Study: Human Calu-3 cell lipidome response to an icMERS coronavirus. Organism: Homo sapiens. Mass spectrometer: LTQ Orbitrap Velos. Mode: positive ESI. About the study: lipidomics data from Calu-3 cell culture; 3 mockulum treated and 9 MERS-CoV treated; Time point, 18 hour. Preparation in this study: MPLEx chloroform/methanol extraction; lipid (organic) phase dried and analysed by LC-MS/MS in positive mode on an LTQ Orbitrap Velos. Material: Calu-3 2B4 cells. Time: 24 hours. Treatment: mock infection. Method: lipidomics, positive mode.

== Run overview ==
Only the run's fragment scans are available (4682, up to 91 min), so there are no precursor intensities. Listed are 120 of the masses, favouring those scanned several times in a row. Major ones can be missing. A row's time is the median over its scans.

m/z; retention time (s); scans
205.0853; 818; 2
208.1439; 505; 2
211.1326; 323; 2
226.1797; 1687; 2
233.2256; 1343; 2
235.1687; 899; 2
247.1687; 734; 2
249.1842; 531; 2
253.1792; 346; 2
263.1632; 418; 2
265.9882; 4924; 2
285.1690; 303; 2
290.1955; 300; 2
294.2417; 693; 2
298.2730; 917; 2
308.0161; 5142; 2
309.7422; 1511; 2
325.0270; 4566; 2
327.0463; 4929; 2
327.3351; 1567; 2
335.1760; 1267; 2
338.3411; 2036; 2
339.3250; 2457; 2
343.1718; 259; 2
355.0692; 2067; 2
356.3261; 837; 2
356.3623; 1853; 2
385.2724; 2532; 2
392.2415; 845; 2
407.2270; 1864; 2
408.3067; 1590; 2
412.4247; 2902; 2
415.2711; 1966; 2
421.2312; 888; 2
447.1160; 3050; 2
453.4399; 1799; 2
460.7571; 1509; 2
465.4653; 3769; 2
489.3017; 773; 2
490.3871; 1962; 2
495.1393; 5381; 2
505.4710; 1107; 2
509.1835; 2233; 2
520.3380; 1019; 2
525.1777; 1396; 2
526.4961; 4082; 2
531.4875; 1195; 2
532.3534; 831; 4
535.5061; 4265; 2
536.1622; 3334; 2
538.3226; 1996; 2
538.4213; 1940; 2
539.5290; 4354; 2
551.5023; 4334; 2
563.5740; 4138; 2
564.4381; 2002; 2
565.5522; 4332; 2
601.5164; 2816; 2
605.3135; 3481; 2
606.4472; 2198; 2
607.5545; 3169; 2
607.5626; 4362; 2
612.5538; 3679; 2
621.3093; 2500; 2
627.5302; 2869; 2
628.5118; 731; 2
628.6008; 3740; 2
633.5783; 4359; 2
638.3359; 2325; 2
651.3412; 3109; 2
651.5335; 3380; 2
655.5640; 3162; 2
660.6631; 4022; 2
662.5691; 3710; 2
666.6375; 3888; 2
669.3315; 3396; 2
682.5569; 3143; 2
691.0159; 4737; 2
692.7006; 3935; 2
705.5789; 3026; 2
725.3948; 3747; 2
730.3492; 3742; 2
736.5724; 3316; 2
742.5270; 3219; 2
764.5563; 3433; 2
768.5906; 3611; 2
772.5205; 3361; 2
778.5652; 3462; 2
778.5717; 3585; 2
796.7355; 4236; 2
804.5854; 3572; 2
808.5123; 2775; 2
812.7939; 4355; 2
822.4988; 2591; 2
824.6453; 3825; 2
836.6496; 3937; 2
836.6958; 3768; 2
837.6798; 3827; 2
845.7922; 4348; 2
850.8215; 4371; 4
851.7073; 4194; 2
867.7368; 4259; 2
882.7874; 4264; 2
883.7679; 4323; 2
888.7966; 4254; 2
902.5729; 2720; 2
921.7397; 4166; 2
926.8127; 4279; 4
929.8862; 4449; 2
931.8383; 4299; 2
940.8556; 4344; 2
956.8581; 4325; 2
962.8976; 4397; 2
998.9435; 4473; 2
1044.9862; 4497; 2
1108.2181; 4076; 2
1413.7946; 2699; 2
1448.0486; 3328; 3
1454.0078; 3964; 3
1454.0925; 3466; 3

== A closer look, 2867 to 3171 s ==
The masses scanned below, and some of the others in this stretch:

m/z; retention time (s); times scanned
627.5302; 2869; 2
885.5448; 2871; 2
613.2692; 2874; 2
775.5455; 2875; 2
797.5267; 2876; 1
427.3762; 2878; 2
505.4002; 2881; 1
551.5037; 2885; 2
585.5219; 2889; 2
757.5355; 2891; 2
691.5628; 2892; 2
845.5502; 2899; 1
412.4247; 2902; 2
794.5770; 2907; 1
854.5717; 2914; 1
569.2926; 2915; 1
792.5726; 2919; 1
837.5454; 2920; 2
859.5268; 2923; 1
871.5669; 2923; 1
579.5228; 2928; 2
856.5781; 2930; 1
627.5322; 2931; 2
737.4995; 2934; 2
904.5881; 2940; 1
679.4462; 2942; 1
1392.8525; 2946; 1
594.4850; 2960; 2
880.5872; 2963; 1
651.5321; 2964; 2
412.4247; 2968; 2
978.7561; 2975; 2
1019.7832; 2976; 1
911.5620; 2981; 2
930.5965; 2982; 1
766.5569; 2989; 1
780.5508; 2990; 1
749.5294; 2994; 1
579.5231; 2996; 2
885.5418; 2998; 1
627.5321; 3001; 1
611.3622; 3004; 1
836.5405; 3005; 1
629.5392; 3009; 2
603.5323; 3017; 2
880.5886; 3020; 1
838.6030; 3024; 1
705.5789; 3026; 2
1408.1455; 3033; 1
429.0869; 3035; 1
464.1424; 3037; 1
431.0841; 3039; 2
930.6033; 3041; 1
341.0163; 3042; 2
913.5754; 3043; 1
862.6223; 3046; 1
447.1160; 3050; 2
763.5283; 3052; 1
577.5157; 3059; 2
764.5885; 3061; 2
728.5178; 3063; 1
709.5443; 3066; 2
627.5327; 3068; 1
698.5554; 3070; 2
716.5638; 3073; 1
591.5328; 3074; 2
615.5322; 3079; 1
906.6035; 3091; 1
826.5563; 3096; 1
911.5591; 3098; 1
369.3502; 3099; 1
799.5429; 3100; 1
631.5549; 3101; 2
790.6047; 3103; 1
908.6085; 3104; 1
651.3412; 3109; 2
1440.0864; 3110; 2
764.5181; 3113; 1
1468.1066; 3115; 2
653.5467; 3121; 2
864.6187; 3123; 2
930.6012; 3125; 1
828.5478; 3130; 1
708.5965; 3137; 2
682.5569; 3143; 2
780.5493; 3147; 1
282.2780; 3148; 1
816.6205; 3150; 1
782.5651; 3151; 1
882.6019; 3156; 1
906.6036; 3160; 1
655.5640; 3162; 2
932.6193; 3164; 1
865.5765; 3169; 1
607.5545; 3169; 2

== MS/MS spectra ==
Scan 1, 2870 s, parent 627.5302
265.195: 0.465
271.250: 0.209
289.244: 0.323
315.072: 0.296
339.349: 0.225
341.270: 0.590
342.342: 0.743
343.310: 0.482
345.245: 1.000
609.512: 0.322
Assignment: The ion is C41H71O4+. A better scan would help confirm this.

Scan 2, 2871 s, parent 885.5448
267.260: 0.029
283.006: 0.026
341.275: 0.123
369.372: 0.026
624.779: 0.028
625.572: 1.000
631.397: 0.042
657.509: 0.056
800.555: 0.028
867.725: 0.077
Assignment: C47H82O13P+; most likely C47H81O13P as [M+H]+. No structure assigned. Likely class: Glycerophospholipids. A better scan would help confirm this.

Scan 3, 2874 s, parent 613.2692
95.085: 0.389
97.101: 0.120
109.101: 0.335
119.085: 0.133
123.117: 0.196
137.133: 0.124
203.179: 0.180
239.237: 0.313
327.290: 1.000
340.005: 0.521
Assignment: Small ions: 137.133 C10H17+, 123.117 C9H15+, 119.085 C9H11+, 109.101 C8H13+, 95.085 C7H11+. Formula candidates: C27H41N4O12+ 0.11. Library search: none.

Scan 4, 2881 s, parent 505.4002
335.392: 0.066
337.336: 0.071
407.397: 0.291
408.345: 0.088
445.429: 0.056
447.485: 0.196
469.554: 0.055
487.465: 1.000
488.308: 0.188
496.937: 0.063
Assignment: Best ion formula, uncertain: C30H53N2O4+. A better scan would help confirm this.

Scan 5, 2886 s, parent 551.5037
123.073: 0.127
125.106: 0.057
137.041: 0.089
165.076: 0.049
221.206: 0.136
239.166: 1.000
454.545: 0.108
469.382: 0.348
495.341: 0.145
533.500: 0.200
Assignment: The ion is C35H67O4+. A better scan would help confirm this.

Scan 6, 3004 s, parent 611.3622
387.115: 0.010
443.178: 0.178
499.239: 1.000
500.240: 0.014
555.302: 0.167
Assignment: Losses from the precursor: C4H8 to 555.302. Peaks explained: 499.239 C32H36O3P+, 443.178 C28H28O3P+. Best ion formula, uncertain: C40H52O3P+. Likely class: Benzene and substituted derivatives.
Possible structures for C40H51O3P [M+H]+ (probability): CC(C)(C)c1ccc(OP(Oc2ccc(-c3ccccc3)cc2)Oc2ccc(C(C)(C)C)cc2C(C)(C)C)c(C(C)(C)C)c1 (in silico): 10% | other: 90%

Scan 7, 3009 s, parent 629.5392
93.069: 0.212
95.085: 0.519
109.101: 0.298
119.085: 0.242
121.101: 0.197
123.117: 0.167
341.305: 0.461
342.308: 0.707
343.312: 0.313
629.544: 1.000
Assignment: Small ions: 121.101 C9H13+, 119.085 C9H11+, 109.101 C8H13+, 95.085 C7H11+, 93.069 C7H9+. No confident formula. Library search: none.

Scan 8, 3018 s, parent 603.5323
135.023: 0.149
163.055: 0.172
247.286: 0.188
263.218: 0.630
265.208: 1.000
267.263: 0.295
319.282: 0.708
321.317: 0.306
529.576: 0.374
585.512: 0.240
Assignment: Best ion formula, uncertain: C39H71O4+.

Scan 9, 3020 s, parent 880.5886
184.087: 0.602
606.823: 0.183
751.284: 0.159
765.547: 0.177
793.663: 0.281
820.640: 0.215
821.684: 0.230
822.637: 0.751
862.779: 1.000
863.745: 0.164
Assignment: Best ion formula, uncertain: C45H87NO13P+. A better scan would help confirm this. Much of the strong signal is not assigned to this ion.

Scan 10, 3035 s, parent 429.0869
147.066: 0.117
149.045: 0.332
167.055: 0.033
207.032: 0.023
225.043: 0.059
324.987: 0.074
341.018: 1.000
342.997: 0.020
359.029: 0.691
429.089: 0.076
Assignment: Reads as siloxane background ion.

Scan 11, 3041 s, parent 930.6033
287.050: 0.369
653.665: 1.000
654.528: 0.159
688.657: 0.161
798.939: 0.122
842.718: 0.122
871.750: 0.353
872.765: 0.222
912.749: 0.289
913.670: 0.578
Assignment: Best ion formula, uncertain: C49H89NO13P+.

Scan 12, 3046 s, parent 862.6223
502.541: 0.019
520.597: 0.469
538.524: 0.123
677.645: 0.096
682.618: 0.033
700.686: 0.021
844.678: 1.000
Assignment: The ion is C46H88NO13+. A better scan would help confirm this. Much of the strong signal is not assigned to this ion.

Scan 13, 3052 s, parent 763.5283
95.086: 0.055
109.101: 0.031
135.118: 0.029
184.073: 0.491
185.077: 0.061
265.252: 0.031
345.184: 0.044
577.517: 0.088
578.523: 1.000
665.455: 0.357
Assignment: Best ion formula, uncertain: C40H77NO10P+. What was isolated is the M+1 isotope of that ion.

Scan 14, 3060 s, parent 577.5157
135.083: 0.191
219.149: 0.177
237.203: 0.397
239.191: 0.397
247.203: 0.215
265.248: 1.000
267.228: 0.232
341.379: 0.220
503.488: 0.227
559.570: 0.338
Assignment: Best ion formula, uncertain: C37H69O4+. A better scan would help confirm this.

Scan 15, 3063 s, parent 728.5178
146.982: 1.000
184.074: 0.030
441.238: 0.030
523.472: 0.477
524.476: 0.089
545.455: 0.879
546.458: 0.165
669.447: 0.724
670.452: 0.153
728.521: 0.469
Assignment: Losses from the precursor: C3H9N to 669.447. Assigned product ions: 669.447 C35H67NaO8P+, 523.472 C33H63O4+, 146.982 C2H5NaO4P+. C38H76NNaO8P+; most likely C38H76NO8P as [M+Na]+. No structure assigned. Likely class: Glycerophospholipids.

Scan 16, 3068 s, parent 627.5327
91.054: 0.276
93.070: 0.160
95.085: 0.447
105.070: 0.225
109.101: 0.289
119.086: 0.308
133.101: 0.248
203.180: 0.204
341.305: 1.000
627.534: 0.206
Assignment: Assigned product ions: 341.305 C21H41O3+, 119.086 C9H11+, 109.101 C8H13+, 95.085 C7H11+. Best ion formula, uncertain: C41H71O4+.

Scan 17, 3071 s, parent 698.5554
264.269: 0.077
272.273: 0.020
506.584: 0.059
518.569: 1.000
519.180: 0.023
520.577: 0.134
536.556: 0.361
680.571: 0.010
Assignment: The ion is C40H76NO8+. A better scan would help confirm this.

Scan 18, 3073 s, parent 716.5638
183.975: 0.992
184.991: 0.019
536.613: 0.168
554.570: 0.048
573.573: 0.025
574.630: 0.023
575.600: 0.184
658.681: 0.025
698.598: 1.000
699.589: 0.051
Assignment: Best ion formula, uncertain: C40H78NO9+. A better scan would help confirm this. Much of the strong signal is not assigned to this ion.

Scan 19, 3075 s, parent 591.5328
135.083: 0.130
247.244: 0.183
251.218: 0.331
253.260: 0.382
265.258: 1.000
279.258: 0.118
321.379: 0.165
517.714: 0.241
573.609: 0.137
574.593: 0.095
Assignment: Best ion formula, uncertain: C38H71O4+.

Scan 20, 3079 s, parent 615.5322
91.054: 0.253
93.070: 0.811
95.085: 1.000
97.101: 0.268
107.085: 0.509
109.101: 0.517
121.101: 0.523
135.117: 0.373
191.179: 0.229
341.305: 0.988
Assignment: Fragment formulas: 341.305 C21H41O3+, 95.085 C7H11+, 93.070 C7H9+. Best ion formula, uncertain: C40H71O4+. Likely class: Glycerolipids.

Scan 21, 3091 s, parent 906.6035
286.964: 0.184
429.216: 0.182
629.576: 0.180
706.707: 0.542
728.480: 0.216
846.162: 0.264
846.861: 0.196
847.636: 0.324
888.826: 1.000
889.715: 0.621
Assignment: Best ion formula, uncertain: C47H89NO13P+. A better scan would help confirm this. Much of the strong signal is not assigned to this ion.

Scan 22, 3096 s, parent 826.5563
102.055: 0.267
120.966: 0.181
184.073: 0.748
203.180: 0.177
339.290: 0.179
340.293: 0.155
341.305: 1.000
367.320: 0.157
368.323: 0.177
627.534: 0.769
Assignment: Peaks explained: 627.534 C41H71O4+, 341.305 C21H41O3+, 184.073 C5H15NO4P+, 102.055 C4H8NO2+. C45H81NO10P+; most likely C45H80NO10P as [M+H]+. No structure assigned.
Possible structures for C45H80NO10P [M+H]+ (probability): CCCCCC=CCC=CCC=CCC=CCCCC(=O)OC(COC(=O)CCCCCCCCCCCCCCCCC)COP(=O)(O)OCCNCC(=O)O: 14% | other: 86%

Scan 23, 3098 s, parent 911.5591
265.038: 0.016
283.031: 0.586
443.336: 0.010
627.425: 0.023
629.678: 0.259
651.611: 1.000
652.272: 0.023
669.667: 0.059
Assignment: Best ion formula, uncertain: C47H85NaO13P+. A better scan would help confirm this.

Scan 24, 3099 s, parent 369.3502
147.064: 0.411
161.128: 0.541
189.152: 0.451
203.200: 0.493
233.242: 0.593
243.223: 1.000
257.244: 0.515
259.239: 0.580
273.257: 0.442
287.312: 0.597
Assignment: The ion is C27H45+. A better scan would help confirm this. Much of the strong signal is not assigned to this ion.

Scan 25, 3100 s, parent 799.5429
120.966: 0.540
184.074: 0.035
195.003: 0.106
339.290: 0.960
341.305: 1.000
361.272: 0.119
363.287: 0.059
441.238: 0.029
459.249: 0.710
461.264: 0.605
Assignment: Peaks explained: 461.264 C21H43NaO7P+, 459.249 C21H41NaO7P+, 361.272 C21H38NaO3+, 341.305 C21H41O3+, 339.290 C21H39O3+, 195.003 C3H9NaO6P+. Best ion formula, uncertain: C42H81NaO10P+.

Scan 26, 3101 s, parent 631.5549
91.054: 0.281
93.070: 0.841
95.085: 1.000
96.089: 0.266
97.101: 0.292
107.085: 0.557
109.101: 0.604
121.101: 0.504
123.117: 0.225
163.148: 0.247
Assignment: Small ions: 121.101 C9H13+, 109.101 C8H13+, 107.085 C8H11+, 95.085 C7H11+, 93.070 C7H9+. Formula candidates: C43H71N2O+ 0.11. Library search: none.

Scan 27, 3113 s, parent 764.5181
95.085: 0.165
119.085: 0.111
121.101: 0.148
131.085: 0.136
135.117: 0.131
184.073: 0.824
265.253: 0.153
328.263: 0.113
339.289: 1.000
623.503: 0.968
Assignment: Assigned ions: 339.289 C21H39O3+, 184.073 C5H15NO4P+. The ion is C43H75NO8P+. Likely class: Glycerophospholipids.

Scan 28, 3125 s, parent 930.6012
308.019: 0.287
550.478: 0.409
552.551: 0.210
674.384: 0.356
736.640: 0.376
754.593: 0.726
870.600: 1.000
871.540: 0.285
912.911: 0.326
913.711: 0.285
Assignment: Best ion formula, uncertain: C49H89NO13P+. A better scan would help confirm this.

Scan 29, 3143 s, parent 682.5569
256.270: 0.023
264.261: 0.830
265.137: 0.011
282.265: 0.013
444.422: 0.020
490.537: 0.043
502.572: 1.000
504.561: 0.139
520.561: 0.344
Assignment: Reads as inorganic or metal-containing ion.

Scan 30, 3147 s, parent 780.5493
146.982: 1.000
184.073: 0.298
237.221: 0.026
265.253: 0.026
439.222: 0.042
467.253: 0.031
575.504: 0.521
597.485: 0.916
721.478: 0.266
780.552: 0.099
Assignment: Losses from the precursor: C3H9N to 721.478. Assigned product ions: 721.478 C39H71NaO8P+, 575.504 C37H67O4+, 146.982 C2H5NaO4P+. C42H80NNaO8P+; most likely C42H80NO8P as [M+Na]+. No structure assigned. Likely class: Glycerophospholipids.

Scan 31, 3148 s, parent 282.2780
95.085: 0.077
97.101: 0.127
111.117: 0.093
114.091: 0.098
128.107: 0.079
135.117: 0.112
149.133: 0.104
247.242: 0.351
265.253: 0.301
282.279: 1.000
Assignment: Losses from the precursor: NH3 to 265.253, H2O + NH3 to 247.242. Fragments: 265.253 C18H33O+, 247.242 C18H31+, 135.117 C10H15+, 97.101 C7H13+. A weak lead: FA 18:1 amide, C18H35NO, [M+H]+.

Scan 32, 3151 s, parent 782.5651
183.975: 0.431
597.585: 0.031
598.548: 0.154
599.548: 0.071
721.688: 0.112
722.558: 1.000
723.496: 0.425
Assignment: Losses from the precursor: C3H9N to 723.496. Best ion formula, uncertain: C42H82NNaO8P+.

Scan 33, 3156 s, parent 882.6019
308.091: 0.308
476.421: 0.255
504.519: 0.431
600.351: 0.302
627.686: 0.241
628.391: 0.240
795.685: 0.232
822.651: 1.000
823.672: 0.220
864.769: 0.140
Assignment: Best ion formula, uncertain: C45H89NO13P+. This ion alone may not settle the call.

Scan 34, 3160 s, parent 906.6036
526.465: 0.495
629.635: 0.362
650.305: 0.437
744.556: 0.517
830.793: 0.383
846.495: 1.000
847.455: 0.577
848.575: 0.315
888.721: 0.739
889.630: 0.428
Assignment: Losses from the precursor: C6H10O5 to 744.556. Best ion formula, uncertain: C47H89NO13P+.

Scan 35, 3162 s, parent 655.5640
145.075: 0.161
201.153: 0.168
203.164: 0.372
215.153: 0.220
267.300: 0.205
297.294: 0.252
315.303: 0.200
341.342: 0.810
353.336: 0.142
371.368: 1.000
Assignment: Fragment formulas: 371.368 C27H47+, 341.342 C22H45O2+, 203.164 C11H23O3+. Best ion formula, uncertain: C43H75O4+.

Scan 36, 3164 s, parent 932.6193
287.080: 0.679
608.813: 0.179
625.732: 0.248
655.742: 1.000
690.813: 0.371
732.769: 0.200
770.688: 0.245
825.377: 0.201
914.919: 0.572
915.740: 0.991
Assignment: Best ion formula, uncertain: C49H91NO13P+. Much of the strong signal is not assigned to this ion.

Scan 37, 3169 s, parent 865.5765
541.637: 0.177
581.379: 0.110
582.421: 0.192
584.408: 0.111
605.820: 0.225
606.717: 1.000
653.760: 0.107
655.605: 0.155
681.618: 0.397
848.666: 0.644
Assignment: Best ion formula, uncertain: C45H86O13P+. This ion alone may not settle the call. Much of the strong signal is not assigned to this ion.

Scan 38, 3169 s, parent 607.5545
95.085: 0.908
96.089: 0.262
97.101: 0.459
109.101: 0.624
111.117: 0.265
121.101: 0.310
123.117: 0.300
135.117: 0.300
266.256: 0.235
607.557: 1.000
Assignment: Small ions: 123.117 C9H15+, 121.101 C9H13+, 109.101 C8H13+, 97.101 C7H13+, 95.085 C7H11+. Formula candidates: C41H71N2O+ 0.18. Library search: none.

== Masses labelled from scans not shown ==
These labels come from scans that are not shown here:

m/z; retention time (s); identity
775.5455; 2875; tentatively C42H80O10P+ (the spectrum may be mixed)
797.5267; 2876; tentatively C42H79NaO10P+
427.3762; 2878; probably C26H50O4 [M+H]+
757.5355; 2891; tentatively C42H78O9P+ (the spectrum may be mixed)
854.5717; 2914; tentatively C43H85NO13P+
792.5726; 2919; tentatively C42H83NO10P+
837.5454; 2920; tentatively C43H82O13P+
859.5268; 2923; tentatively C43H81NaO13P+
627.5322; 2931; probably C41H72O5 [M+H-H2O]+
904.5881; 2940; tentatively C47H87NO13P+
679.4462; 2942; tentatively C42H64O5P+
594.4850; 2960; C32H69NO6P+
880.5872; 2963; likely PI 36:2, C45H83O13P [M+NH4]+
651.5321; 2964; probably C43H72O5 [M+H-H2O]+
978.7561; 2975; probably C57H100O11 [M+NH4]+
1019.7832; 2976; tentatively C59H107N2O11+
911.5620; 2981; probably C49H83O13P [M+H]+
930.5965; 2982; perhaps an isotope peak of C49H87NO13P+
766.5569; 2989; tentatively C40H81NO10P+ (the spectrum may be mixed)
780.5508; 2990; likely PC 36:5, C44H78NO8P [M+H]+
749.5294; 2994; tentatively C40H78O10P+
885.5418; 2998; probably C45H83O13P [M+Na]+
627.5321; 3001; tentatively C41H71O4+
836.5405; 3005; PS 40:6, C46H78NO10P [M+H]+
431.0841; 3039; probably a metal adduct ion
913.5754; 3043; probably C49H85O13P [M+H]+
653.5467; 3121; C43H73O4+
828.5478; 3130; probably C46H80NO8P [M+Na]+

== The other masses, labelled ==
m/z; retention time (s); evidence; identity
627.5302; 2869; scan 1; probably C41H71O4+
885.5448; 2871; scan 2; probably C47H81O13P [M+H]+
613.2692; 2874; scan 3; unknown
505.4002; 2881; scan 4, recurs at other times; tentatively C30H53N2O4+ (perhaps background, or a peak's tail)
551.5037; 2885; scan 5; probably C35H67O4+
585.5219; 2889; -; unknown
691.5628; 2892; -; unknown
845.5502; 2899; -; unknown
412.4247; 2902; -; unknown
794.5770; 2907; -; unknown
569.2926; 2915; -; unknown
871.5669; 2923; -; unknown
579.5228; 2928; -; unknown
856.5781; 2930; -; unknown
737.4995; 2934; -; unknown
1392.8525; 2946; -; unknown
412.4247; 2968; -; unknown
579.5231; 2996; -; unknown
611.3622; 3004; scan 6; tentatively C40H52O3P+
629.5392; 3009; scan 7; unknown
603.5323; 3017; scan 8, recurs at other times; tentatively C39H71O4+ (perhaps background, or a peak's tail)
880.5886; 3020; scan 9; tentatively C45H87NO13P+ (the spectrum may be mixed)
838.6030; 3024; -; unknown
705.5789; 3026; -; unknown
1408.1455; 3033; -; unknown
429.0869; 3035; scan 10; probably a siloxane background ion
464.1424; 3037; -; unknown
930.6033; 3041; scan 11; tentatively C49H89NO13P+
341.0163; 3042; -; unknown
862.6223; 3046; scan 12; probably C46H88NO13+ (the spectrum may be mixed)
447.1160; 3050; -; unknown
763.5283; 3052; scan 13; perhaps an isotope peak of C40H77NO10P+
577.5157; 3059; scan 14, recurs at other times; tentatively C37H69O4+ (perhaps background, or a peak's tail)
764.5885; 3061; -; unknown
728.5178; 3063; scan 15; probably C38H76NO8P [M+Na]+
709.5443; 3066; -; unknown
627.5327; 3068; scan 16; tentatively C41H71O4+
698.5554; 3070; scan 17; probably C40H76NO8+
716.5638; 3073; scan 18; tentatively C40H78NO9+ (the spectrum may be mixed)
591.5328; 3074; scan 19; tentatively C38H71O4+
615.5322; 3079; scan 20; tentatively C40H71O4+
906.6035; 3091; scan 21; tentatively C47H89NO13P+ (the spectrum may be mixed)
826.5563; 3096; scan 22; probably C45H80NO10P [M+H]+
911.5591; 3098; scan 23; tentatively C47H85NaO13P+
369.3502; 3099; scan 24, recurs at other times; probably C27H45+ (the spectrum may be mixed) (perhaps background, or a peak's tail)
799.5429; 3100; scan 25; tentatively C42H81NaO10P+
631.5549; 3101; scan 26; unknown
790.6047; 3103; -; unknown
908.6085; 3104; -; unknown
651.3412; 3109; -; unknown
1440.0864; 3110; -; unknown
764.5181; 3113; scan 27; C43H75NO8P+
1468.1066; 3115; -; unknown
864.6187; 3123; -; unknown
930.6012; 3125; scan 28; tentatively C49H89NO13P+
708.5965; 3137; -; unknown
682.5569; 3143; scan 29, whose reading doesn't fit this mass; unknown
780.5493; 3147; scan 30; probably C42H80NO8P [M+Na]+
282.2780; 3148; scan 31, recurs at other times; tentatively FA 18:1 amide, C18H35NO [M+H]+, usually a lab contaminant (perhaps background, or a peak's tail)
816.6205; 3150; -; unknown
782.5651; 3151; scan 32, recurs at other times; tentatively C42H82NNaO8P+ (perhaps background, or a peak's tail)
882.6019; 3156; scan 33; tentatively C45H89NO13P+
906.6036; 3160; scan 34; tentatively C47H89NO13P+
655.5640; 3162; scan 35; tentatively C43H75O4+
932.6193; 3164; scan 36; tentatively C49H91NO13P+ (the spectrum may be mixed)
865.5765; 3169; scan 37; tentatively C45H86O13P+ (the spectrum may be mixed)
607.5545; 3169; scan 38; unknown